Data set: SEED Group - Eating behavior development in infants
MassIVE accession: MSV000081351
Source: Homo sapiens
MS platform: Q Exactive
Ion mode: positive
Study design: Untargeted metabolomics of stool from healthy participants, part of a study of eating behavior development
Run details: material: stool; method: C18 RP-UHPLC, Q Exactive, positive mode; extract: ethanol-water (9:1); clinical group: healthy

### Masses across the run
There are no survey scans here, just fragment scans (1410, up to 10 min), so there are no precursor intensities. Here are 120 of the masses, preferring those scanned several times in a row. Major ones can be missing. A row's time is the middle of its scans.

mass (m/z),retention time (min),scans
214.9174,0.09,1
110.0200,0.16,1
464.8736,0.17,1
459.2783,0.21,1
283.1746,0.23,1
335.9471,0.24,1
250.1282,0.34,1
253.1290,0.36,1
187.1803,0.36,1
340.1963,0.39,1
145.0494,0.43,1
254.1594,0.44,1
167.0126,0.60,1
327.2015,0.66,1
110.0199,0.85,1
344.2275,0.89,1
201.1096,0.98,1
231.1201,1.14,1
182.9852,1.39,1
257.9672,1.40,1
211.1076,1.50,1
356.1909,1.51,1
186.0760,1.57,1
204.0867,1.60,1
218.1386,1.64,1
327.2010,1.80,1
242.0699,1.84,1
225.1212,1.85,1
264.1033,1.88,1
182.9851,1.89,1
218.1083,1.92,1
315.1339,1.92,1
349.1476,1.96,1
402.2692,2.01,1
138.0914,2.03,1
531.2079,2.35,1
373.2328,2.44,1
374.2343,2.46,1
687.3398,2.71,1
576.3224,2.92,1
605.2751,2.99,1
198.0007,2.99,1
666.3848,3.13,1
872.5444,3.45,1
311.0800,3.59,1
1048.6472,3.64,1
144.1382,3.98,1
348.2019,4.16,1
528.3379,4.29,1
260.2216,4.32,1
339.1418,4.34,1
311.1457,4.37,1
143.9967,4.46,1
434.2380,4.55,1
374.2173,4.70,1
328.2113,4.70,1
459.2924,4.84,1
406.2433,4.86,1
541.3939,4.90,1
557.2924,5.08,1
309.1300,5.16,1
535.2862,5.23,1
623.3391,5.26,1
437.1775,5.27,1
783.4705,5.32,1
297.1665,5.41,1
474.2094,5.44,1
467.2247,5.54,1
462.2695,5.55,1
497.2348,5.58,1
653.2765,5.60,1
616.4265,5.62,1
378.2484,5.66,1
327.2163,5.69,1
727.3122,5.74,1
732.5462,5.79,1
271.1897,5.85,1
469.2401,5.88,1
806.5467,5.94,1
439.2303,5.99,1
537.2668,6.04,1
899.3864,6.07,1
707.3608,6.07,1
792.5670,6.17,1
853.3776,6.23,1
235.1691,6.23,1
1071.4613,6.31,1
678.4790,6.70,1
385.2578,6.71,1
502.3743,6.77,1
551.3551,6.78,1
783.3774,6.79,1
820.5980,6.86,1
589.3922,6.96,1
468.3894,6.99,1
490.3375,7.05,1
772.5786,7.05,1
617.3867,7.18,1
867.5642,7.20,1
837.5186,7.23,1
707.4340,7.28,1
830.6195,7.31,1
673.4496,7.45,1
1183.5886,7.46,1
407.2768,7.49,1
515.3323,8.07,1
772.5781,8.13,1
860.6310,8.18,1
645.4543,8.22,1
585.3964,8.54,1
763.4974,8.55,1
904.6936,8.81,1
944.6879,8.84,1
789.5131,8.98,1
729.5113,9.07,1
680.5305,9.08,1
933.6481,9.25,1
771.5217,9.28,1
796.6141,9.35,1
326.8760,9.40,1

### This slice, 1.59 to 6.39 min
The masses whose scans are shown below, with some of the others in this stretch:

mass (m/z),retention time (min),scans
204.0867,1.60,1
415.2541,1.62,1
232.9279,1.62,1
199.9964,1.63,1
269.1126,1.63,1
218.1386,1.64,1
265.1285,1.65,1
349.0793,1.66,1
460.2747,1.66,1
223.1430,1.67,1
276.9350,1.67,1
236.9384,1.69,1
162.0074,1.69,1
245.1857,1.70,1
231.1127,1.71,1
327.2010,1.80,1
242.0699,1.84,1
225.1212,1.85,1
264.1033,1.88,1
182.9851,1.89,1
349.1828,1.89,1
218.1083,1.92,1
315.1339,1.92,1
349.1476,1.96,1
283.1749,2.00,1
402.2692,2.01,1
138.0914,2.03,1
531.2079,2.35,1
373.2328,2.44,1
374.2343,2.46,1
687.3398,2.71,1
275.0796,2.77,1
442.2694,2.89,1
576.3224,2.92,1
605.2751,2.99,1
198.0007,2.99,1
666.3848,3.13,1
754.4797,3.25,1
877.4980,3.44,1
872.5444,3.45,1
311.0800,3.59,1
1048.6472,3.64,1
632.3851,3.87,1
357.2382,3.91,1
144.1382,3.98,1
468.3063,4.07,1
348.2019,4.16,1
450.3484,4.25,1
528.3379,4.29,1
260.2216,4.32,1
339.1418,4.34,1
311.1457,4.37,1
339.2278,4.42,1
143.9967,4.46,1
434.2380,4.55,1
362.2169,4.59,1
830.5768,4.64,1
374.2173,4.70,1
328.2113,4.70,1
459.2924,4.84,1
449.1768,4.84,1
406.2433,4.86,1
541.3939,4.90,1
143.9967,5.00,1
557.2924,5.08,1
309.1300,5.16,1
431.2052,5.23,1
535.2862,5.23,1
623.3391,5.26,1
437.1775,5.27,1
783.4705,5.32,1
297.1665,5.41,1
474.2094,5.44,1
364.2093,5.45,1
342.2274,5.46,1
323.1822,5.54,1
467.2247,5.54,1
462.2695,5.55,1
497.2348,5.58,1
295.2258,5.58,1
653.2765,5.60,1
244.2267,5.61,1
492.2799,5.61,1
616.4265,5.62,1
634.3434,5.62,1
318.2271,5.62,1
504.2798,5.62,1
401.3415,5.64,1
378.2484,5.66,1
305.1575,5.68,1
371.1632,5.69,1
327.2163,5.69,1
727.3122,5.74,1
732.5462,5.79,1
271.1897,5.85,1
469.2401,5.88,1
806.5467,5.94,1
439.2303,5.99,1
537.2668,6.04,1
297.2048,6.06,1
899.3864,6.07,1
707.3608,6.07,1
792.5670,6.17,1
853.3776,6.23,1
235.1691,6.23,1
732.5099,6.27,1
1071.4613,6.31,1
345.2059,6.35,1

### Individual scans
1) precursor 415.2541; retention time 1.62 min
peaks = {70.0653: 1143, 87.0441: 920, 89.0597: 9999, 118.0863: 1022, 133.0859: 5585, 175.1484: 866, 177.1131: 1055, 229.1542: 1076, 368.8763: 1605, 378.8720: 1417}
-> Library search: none. No confident formula. By mass alone: 118.0863 C5H12NO2+, 89.0597 C4H9O2+, 87.0441 C4H7O2+, 70.0653 C4H8N+.

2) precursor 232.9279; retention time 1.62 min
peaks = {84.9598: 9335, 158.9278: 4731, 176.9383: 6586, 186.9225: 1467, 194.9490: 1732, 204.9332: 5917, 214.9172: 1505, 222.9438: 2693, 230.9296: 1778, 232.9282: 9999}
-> Likely inorganic or metal-containing ion. (p = 0.80)

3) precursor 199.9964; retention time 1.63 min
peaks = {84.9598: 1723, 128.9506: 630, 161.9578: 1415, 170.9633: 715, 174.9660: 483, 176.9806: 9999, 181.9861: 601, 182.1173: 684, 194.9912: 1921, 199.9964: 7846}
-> Likely inorganic or metal-containing ion. (p = 0.80)

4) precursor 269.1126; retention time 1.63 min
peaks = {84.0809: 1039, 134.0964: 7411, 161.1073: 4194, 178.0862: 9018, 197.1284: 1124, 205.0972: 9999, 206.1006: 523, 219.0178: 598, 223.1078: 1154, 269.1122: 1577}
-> Ion C12H17N2O5+, likely [M+H]+ of C12H16N2O5; structure open. (p = 0.99).
Fragment ions:
84.0809: C5H10N+
134.0964: C9H12N+
161.1073: C10H13N2+
178.0862: C10H12NO2+
197.1284: C10H17N2O2+
205.0972: C11H13N2O2+
223.1078: C11H15N2O3+
269.1122: C12H17N2O5+ (precursor)
Chance of each structure for C12H16N2O5 [M+H]+:
NC(CCCCn1c(C=O)ccc1C(=O)O)C(=O)O (in silico), p=0.18
not listed, p=0.82

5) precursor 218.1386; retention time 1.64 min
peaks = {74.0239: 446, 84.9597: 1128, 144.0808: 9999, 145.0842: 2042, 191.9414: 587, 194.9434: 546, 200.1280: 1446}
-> Best ion formula, uncertain: C10H20NO4+.

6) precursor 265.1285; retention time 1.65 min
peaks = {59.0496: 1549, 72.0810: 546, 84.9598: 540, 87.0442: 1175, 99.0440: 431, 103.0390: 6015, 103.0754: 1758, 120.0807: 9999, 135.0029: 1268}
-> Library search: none. No confident formula. Precursor loses C6H10O5 to 103.0754. By mass alone: 120.0807 C8H10N+, 103.0754 C5H11O2+, 103.0390 C4H7O3+, 87.0442 C4H7O2+, 72.0810 C4H10N+, 59.0496 C3H7O+.

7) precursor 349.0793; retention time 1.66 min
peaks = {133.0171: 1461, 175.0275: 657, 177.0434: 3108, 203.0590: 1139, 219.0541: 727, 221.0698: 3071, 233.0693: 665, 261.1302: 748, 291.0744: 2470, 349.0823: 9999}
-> Likely calcium adduct ion: CaC12H21O9+. (p = 0.79)

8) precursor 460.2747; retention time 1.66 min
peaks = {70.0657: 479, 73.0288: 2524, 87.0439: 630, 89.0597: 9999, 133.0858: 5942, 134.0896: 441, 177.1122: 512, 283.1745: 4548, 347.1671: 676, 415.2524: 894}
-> Ion C19H42NO11+, likely [M+NH4]+ of C19H38O11; structure open. (p = 0.93). Likely class: Carboxylic acids and derivatives.
Fragment ions:
73.0288: C3H5O2+
87.0439: C4H7O2+
89.0597: C4H9O2+
177.1122: C8H17O4+
283.1745: C12H27O7+
415.2524: C18H39O10+
Chance of each structure for C19H38O11 [M+NH4]+:
O=COCCOCCOCCOCCOCCOCCOCCOCCOCCO (in silico), p=0.21
not listed, p=0.79

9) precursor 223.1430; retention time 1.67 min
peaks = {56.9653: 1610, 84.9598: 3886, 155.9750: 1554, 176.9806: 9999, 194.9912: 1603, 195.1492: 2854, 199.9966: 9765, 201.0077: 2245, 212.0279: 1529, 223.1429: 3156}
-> Best ion formula, uncertain: C12H19N2O2+. This scan alone may not settle the call. Much of the strong signal is not assigned to this ion.

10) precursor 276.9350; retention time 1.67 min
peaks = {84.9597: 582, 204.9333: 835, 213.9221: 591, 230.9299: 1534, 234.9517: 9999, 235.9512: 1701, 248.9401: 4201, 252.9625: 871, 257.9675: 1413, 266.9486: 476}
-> Likely inorganic or metal-containing ion. (p = 0.80)

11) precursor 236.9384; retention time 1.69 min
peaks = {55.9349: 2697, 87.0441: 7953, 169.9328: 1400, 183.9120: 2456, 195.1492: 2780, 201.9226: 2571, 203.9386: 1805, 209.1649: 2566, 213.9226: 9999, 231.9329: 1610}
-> Likely inorganic or metal-containing ion. (p = 0.80)

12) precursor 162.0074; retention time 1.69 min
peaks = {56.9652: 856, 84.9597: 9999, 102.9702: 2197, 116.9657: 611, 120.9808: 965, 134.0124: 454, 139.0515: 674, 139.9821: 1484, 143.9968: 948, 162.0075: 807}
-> Likely metal adduct ion. (p = 0.64)

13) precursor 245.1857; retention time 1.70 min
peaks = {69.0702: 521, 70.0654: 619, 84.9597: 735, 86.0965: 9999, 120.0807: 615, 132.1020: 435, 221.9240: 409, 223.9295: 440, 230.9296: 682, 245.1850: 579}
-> Ion C12H25N2O3+, likely [M+H]+ of C12H24N2O3; structure open. (p = 0.96).
Fragment ions:
69.0702: C5H9+
70.0654: C4H8N+
86.0965: C5H12N+
120.0807: C8H10N+
132.1020: C6H14NO2+
245.1850: C12H25N2O3+ (precursor)
Chance of each structure for C12H24N2O3 [M+H]+:
Leucylleucine, CC(C)CC(N)C(=O)NC(CC(C)C)C(=O)O, p=0.10
H-Leu-Ile-OH, CCC(C)C(NC(=O)C(N)CC(C)C)C(=O)O, p=0.08
H-Ile-Leu-OH, CCC(C)C(N)C(=O)NC(CC(C)C)C(=O)O, p=0.03
not listed, p=0.79

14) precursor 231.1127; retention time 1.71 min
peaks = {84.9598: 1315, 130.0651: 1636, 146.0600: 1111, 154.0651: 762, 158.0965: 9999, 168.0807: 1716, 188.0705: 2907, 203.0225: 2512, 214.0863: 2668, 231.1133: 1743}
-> C13H14N2O2, [M+H]+: Tetrahydroharman-3-carboxylic acid or an isomer (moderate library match). CC1NC(C(=O)O)Cc2c1[nH]c1ccccc21.
Fragment ions:
130.0651: C9H8N+
146.0600: C9H8NO+
154.0651: C11H8N+
158.0965: C11H12N+
168.0807: C12H10N+
188.0705: C11H10NO2+
214.0863: C13H12NO2+
231.1133: C13H15N2O2+ (precursor)

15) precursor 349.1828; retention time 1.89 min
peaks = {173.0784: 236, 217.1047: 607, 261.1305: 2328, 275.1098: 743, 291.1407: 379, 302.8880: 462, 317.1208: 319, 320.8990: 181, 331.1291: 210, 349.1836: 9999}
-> Ion C14H30NaO8+, likely [M+Na]+ of C14H30O8; structure open. (p = 0.99).
Fragment ions:
173.0784: C6H14NaO4+
217.1047: C8H18NaO5+
261.1305: C10H22NaO6+
275.1098: C10H20NaO7+
291.1407: C11H24NaO7+
349.1836: C14H30NaO8+ (precursor)

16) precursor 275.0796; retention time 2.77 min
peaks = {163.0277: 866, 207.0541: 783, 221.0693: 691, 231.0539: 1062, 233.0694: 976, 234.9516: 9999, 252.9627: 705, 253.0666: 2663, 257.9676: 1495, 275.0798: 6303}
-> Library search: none. No confident formula.

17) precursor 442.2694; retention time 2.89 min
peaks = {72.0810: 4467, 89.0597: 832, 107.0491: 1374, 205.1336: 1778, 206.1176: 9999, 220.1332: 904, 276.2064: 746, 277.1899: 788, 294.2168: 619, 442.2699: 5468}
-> Ion C25H36N3O4+, likely [M+H]+ of C25H35N3O4; structure open. (p = 0.96).
Fragment ions:
72.0810: C4H10N+
107.0491: C7H7O+
205.1336: C12H17N2O+
206.1176: C12H16NO2+
220.1332: C13H18NO2+
276.2064: C16H26N3O+
277.1899: C16H25N2O2+
294.2168: C16H28N3O2+
442.2699: C25H36N3O4+ (precursor)
Chance of each structure for C25H35N3O4 [M+H]+:
NCCCCN(CCCNC(=O)CCc1ccc(O)cc1)C(=O)CCc1ccc(O)cc1 (in silico), p=0.17
O=C(CCc1ccc(O)cc1)NCCCCNCCCNC(=O)CCc1ccc(O)cc1 (in silico), p=0.03
not listed, p=0.80

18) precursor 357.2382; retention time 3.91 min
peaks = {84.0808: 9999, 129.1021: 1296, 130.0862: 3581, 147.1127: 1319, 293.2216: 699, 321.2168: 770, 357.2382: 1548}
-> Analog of FA 11:1 amide of lysine; mass difference +43.9898, +CO2. Formula C18H32N2O5, [M+H]+. Most simply a carboxyl group added, position undetermined. The link is tentative.
Fragment ions:
84.0808: C5H10N+
129.1021: C6H13N2O+
130.0862: C6H12NO2+
147.1127: C6H15N2O2+
357.2382: C18H33N2O5+ (precursor)

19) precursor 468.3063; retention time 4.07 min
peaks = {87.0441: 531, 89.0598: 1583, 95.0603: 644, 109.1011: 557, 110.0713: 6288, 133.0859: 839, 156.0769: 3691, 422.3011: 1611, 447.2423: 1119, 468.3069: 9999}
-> Ion C24H42N3O6+, likely [M+H]+ of C24H41N3O6; structure open. (p = 0.91).
Fragment ions:
87.0441: C4H7O2+
95.0603: C5H7N2+
109.1011: C8H13+
110.0713: C5H8N3+
156.0769: C6H10N3O2+
422.3011: C23H40N3O4+
468.3069: C24H42N3O6+ (precursor)

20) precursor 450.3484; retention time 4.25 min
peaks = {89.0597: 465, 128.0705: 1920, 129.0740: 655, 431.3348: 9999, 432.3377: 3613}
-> Best ion formula, uncertain: C27H46NO4+. The selected precursor is its M+2 isotope peak.

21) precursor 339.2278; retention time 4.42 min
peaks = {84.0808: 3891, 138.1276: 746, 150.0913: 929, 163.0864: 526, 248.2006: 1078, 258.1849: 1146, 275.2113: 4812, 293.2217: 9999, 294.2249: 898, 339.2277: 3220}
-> Ion C18H31N2O4+, likely [M+H]+ of C18H30N2O4; structure open. (p = 0.75).
Fragment ions:
84.0808: C5H10N+
138.1276: C9H16N+
150.0913: C9H12NO+
163.0864: C9H11N2O+
248.2006: C16H26NO+
258.1849: C17H24NO+
275.2113: C17H27N2O+
293.2217: C17H29N2O2+
339.2277: C18H31N2O4+ (precursor)

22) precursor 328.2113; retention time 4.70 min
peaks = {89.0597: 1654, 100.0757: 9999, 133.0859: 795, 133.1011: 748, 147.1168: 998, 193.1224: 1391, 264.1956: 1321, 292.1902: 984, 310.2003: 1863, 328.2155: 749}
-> Ion formula C17H30NO5+; adduct and structure open. (p = 0.98).
Fragment ions:
100.0757: C5H10NO+
147.1168: C11H15+
193.1224: C12H17O2+
264.1956: C16H26NO2+
292.1902: C17H26NO3+
310.2003: C17H28NO4+
328.2155: C17H30NO5+ (precursor)

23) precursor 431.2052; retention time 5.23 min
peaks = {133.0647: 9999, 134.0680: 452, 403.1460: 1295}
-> Ion C24H31O7+, likely [M+H]+ of C24H30O7; structure open. (p = 0.90).
Fragment ions:
133.0647: C9H9O+

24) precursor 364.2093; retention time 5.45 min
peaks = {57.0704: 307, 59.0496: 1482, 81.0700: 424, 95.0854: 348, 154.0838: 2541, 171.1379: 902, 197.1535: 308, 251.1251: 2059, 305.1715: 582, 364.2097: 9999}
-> Ion C18H31NNaO5+, likely [M+Na]+ of C18H31NO5; structure open. (p = 0.96).
Fragment ions:
57.0704: C4H9+
59.0496: C3H7O+
81.0700: C6H9+
95.0854: C7H11+
154.0838: C6H13NNaO2+
171.1379: C10H19O2+
197.1535: C12H21O2+
251.1251: C12H20NaO4+
305.1715: C16H26NaO4+
364.2097: C18H31NNaO5+ (precursor)

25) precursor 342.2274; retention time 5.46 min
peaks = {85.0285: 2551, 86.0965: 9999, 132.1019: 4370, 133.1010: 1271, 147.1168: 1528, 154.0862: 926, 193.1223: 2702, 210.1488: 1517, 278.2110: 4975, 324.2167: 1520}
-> Elutes with scan 24, and together they fit one molecule, C18H31NO5, as [M+Na]+ there and [M+H]+ here. So this ion is probably C18H32NO5+.
Fragment ions:
85.0285: C4H5O2+
86.0965: C5H12N+
132.1019: C6H14NO2+
147.1168: C11H15+
154.0862: C8H12NO2+
193.1223: C12H17O2+
210.1488: C12H20NO2+
278.2110: C17H28NO2+
324.2167: C18H30NO4+

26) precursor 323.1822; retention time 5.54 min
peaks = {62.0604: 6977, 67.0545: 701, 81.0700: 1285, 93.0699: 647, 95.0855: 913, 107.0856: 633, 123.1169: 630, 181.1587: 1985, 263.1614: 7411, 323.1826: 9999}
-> Ion C16H28NaO5+, likely [M+Na]+ of C16H28O5; structure open. (p = 0.91).
Fragment ions:
67.0545: C5H7+
81.0700: C6H9+
93.0699: C7H9+
95.0855: C7H11+
107.0856: C8H11+
123.1169: C9H15+
181.1587: C12H21O+
263.1614: C14H24NaO3+
323.1826: C16H28NaO5+ (precursor)

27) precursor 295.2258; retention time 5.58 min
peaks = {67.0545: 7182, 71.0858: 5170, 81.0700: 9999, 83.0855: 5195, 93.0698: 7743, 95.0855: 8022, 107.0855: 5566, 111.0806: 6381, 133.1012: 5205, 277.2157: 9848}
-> Ion formula C18H31O3+; adduct and structure open. (p = 1.00).
Fragment ions:
67.0545: C5H7+
71.0858: C5H11+
81.0700: C6H9+
83.0855: C6H11+
93.0698: C7H9+
95.0855: C7H11+
107.0855: C8H11+
111.0806: C7H11O+
277.2157: C18H29O2+

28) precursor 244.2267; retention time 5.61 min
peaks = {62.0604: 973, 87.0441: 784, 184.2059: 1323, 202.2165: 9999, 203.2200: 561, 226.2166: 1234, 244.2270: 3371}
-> Ion C14H30NO2+, likely [M+H]+ of C14H29NO2; structure open. (p = 0.99).
Fragment ions:
62.0604: C2H8NO+
87.0441: C4H7O2+
184.2059: C12H26N+
202.2165: C12H28NO+
226.2166: C14H28NO+
244.2270: C14H30NO2+ (precursor)
Chance of each structure for C14H29NO2 [M+H]+:
CCCCCCCCCCN(CCO)C(C)=O (in silico), p=0.21
not listed, p=0.79

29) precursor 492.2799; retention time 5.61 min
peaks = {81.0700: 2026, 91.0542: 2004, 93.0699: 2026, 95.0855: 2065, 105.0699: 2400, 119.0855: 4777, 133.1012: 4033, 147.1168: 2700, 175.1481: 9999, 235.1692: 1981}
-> Ion C23H42NO10+, likely [M+NH4]+ of C23H38O10; structure open. (p = 0.97). Likely class: Carboxylic acids and derivatives.
Fragment ions:
81.0700: C6H9+
91.0542: C7H7+
93.0699: C7H9+
95.0855: C7H11+
105.0699: C8H9+
119.0855: C9H11+
147.1168: C11H15+
175.1481: C13H19+
235.1692: C15H23O2+

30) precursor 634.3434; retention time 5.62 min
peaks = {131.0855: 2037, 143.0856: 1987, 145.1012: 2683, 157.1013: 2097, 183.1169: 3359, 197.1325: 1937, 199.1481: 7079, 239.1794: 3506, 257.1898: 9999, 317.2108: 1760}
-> Ion C30H52NO13+, likely [M+NH4]+ of C30H48O13; structure open. (p = 0.98).
Fragment ions:
131.0855: C10H11+
143.0856: C11H11+
145.1012: C11H13+
157.1013: C12H13+
183.1169: C14H15+
197.1325: C15H17+
199.1481: C15H19+
239.1794: C18H23+
257.1898: C18H25O+
317.2108: C20H29O3+

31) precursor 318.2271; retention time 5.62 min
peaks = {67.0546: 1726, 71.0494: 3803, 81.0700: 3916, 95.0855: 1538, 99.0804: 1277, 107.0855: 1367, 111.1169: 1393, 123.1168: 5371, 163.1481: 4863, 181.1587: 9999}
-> Ion C16H32NO5+, likely [M+NH4]+ of C16H28O5; structure open. (p = 0.91).
Fragment ions:
67.0546: C5H7+
71.0494: C4H7O+
81.0700: C6H9+
95.0855: C7H11+
99.0804: C6H11O+
107.0855: C8H11+
111.1169: C8H15+
123.1168: C9H15+
163.1481: C12H19+
181.1587: C12H21O+

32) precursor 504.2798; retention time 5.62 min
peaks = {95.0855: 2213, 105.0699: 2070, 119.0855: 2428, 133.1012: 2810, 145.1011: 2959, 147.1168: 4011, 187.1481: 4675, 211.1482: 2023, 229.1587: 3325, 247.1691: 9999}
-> Ion C24H42NO10+, likely [M+NH4]+ of C24H38O10; structure open. (p = 0.99).
Fragment ions:
95.0855: C7H11+
105.0699: C8H9+
119.0855: C9H11+
145.1011: C11H13+
147.1168: C11H15+
187.1481: C14H19+
211.1482: C16H19+
229.1587: C16H21O+
247.1691: C16H23O2+

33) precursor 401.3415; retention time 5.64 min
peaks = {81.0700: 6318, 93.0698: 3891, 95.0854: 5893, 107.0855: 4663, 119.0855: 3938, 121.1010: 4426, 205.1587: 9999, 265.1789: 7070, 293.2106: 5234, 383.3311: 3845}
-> Ion formula C27H45O2+; adduct and structure open. (p = 0.98).
Fragment ions:
81.0700: C6H9+
93.0698: C7H9+
95.0854: C7H11+
107.0855: C8H11+
119.0855: C9H11+
121.1010: C9H13+
205.1587: C14H21O+
383.3311: C27H43O+
Chance of each structure for C27H44O2 [M+H]+:
C=C1CCC(O)CC1=CC=C1CCCC2(C)C1CCC2C(C)CCCC(C)CO, p=0.05
Calcidiol, C=C1CCC(O)CC1=CC=C1CCCC2(C)C1CCC2C(C)CCCC(C)(C)O, p=0.05
C#CC(O)CCC(C)C1CCC2C3CCC4CC(C)(O)CCC4(C)C3CCC12C, p=0.04
24-oxocholest-25-en-3beta-ol, C=C(C)C(=O)CCC(C)C1CCC2C3CCC4CC(O)CCC4(C)C3CCC12C, p=0.03
not listed, p=0.83

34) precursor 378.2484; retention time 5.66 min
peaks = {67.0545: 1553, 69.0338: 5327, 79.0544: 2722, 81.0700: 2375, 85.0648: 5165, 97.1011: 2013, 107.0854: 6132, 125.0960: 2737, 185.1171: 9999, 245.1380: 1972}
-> Ion C18H36NO7+, likely [M+NH4]+ of C18H32O7; structure open. (p = 0.99).
Fragment ions:
67.0545: C5H7+
69.0338: C4H5O+
79.0544: C6H7+
81.0700: C6H9+
85.0648: C5H9O+
97.1011: C7H13+
107.0854: C8H11+
125.0960: C8H13O+
185.1171: C10H17O3+
245.1380: C12H21O5+

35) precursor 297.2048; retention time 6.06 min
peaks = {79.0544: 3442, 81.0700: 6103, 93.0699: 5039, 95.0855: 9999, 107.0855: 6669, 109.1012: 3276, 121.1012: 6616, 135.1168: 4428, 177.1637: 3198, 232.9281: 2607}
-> Best formula C17H28O4 as [M+H]+; not identified further.
Fragment ions:
79.0544: C6H7+
81.0700: C6H9+
93.0699: C7H9+
95.0855: C7H11+
107.0855: C8H11+
109.1012: C8H13+
121.1012: C9H13+
135.1168: C10H15+
177.1637: C13H21+

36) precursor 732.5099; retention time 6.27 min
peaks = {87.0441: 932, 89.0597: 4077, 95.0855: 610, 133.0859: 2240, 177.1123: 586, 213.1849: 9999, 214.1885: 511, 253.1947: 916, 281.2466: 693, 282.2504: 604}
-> Ion C35H74NO14+, likely [M+NH4]+ of C35H70O14; structure open. (p = 0.97).
Fragment ions:
87.0441: C4H7O2+
89.0597: C4H9O2+
95.0855: C7H11+
177.1123: C8H17O4+
213.1849: C13H25O2+
253.1947: C19H25+
281.2466: C18H33O2+
Chance of each structure for C35H70O14 [M+NH4]+:
CCCCCCCCCCC(=O)OCCOCCOCCOCCOCCOCCOCCOCCOCCOCCOCCOCCO (in silico), p=0.19
not listed, p=0.81

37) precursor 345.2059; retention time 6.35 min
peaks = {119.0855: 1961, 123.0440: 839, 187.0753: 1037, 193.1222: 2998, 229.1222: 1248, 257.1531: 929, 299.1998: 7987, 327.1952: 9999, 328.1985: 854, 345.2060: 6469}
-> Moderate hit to 11-Nor-9-carboxy-.DELTA.9-THC, CCCCCc1cc(O)c2c(c1)OC(C)(C)C1CCC(C(=O)O)=CC21; C21H28O4 as [M+H]+. The formula is firmer than the structure.
Fragment ions:
119.0855: C9H11+
123.0440: C7H7O2+
187.0753: C12H11O2+
193.1222: C12H17O2+
229.1222: C15H17O2+
257.1531: C17H21O2+
299.1998: C20H27O2+
327.1952: C21H27O3+
345.2060: C21H29O4+ (precursor)

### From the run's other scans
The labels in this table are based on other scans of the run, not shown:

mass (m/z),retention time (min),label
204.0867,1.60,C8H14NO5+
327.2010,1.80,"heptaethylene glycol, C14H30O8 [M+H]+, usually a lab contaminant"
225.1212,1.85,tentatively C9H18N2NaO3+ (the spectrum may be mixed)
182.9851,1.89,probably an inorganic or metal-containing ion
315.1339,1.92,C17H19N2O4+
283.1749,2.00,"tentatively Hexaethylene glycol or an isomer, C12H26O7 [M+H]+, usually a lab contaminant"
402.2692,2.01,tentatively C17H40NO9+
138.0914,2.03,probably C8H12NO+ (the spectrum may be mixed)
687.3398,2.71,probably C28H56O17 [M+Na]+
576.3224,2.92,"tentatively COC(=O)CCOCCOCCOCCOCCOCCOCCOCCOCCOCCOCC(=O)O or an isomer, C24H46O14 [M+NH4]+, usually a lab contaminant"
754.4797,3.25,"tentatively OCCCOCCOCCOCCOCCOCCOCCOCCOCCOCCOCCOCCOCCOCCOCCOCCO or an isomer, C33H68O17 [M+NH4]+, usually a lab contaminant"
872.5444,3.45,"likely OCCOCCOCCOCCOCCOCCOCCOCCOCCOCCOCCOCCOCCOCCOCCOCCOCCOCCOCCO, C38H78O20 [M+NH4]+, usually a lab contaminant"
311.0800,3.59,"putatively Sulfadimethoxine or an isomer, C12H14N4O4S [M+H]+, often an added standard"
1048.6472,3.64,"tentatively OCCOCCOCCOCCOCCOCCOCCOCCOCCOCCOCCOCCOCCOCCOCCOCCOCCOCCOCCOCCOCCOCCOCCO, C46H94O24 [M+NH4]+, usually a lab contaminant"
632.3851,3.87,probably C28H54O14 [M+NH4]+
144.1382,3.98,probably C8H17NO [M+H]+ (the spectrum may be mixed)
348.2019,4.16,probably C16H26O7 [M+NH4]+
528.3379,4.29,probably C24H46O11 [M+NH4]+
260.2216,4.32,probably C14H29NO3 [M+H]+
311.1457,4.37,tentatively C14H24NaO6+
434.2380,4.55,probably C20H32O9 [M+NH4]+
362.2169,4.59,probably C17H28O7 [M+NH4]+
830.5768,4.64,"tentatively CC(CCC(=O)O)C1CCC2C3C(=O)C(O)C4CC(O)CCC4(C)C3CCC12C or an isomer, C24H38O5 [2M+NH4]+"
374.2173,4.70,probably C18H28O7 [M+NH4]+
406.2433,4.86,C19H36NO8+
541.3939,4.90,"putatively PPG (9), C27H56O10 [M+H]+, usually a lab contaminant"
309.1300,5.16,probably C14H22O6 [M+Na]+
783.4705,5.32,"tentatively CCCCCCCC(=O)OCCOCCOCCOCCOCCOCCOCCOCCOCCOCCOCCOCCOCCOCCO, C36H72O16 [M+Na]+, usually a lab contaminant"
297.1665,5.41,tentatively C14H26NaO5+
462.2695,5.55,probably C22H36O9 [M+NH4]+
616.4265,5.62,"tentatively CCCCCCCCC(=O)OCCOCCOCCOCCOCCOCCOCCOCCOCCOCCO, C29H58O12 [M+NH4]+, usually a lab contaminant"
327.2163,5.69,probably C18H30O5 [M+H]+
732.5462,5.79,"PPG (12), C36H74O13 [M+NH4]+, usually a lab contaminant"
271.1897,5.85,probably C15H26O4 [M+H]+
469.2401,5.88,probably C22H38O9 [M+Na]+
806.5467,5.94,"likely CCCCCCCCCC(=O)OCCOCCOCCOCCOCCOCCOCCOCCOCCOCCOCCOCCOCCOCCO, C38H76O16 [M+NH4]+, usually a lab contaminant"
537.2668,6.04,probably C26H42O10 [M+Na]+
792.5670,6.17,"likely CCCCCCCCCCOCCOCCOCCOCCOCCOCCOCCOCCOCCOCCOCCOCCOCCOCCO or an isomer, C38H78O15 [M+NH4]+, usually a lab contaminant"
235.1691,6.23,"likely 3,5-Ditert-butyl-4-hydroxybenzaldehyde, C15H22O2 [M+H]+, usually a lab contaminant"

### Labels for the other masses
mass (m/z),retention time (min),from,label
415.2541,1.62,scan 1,unknown
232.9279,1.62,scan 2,probably an inorganic or metal-containing ion
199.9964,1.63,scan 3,probably an inorganic or metal-containing ion
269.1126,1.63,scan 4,probably C12H16N2O5 [M+H]+
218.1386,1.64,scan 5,tentatively C10H20NO4+
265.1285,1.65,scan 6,unknown
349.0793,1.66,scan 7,probably a calcium adduct ion
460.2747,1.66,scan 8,probably C19H38O11 [M+NH4]+
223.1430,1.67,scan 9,tentatively C12H19N2O2+ (the spectrum may be mixed)
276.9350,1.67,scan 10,probably an inorganic or metal-containing ion
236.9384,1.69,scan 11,probably an inorganic or metal-containing ion
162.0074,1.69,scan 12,probably a metal adduct ion
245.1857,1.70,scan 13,probably C12H24N2O3 [M+H]+
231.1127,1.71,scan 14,"tentatively Tetrahydroharman-3-carboxylic acid or an isomer, C13H14N2O2 [M+H]+"
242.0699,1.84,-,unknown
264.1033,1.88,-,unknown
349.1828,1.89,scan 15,probably C14H30O8 [M+Na]+
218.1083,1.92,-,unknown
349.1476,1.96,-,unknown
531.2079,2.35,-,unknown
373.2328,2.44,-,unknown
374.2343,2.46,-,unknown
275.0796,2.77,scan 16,unknown
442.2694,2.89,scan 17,probably C25H35N3O4 [M+H]+
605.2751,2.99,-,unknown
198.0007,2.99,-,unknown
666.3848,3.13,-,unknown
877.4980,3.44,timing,"probably [M+Na]+ of the molecule that gives 872.5444 (C38H78O20), usually a lab contaminant"
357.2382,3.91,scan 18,probably C18H32N2O5 [M+H]+
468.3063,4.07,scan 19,probably C24H41N3O6 [M+H]+
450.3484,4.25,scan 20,perhaps an isotope peak of C27H46NO4+
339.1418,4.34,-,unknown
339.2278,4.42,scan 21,probably C18H30N2O4 [M+H]+
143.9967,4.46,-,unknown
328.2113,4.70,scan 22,C17H30NO5+
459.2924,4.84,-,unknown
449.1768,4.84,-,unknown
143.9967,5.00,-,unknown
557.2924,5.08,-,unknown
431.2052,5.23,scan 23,probably C24H30O7 [M+H]+
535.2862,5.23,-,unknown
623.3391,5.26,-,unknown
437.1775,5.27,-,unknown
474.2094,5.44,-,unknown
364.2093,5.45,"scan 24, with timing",probably [M+Na]+ of the molecule that gives 342.2274 (C18H31NO5)
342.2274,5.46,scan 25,probably C18H31NO5 [M+H]+
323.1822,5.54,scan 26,probably C16H28O5 [M+Na]+
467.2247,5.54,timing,probably [M+Na]+ of the molecule that gives 462.2695 (C22H36O9)
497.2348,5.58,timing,probably [M+Na]+ of the molecule that gives 492.2799 (C23H38O10)
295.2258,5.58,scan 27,C18H31O3+
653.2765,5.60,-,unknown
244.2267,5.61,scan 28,probably C14H29NO2 [M+H]+
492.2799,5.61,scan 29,probably C23H38O10 [M+NH4]+
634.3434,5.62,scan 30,probably C30H48O13 [M+NH4]+
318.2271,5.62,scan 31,probably C16H28O5 [M+NH4]+
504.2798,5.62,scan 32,probably C24H38O10 [M+NH4]+
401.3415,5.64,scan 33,C27H45O2+
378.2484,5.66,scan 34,probably C18H32O7 [M+NH4]+
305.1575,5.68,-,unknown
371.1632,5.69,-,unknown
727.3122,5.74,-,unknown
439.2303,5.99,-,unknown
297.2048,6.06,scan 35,probably C17H28O4 [M+H]+
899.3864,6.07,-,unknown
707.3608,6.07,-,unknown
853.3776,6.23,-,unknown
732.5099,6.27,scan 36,probably C35H70O14 [M+NH4]+
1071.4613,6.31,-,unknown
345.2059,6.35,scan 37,"tentatively 11-Nor-9-carboxy-.DELTA.9-THC or an isomer, C21H28O4 [M+H]+"

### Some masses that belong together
- At 3.45 min, 2 masses probably come from one molecule, likely OCCOCCOCCOCCOCCOCCOCCOCCOCCOCCOCCOCCOCCOCCOCCOCCOCCOCCOCCO (C38H78O20), usually a lab contaminant: 872.5444 [M+NH4]+ and 877.4980 [M+Na]+.
- At 5.46 min, 2 masses probably come from one molecule, C18H31NO5: 342.2274 [M+H]+ and 364.2093 [M+Na]+.
- At 5.55 min, 2 masses probably come from one molecule, C22H36O9: 462.2695 [M+NH4]+ and 467.2247 [M+Na]+.
- At 5.61 min, 2 masses probably come from one molecule, C23H38O10: 492.2799 [M+NH4]+ and 497.2348 [M+Na]+.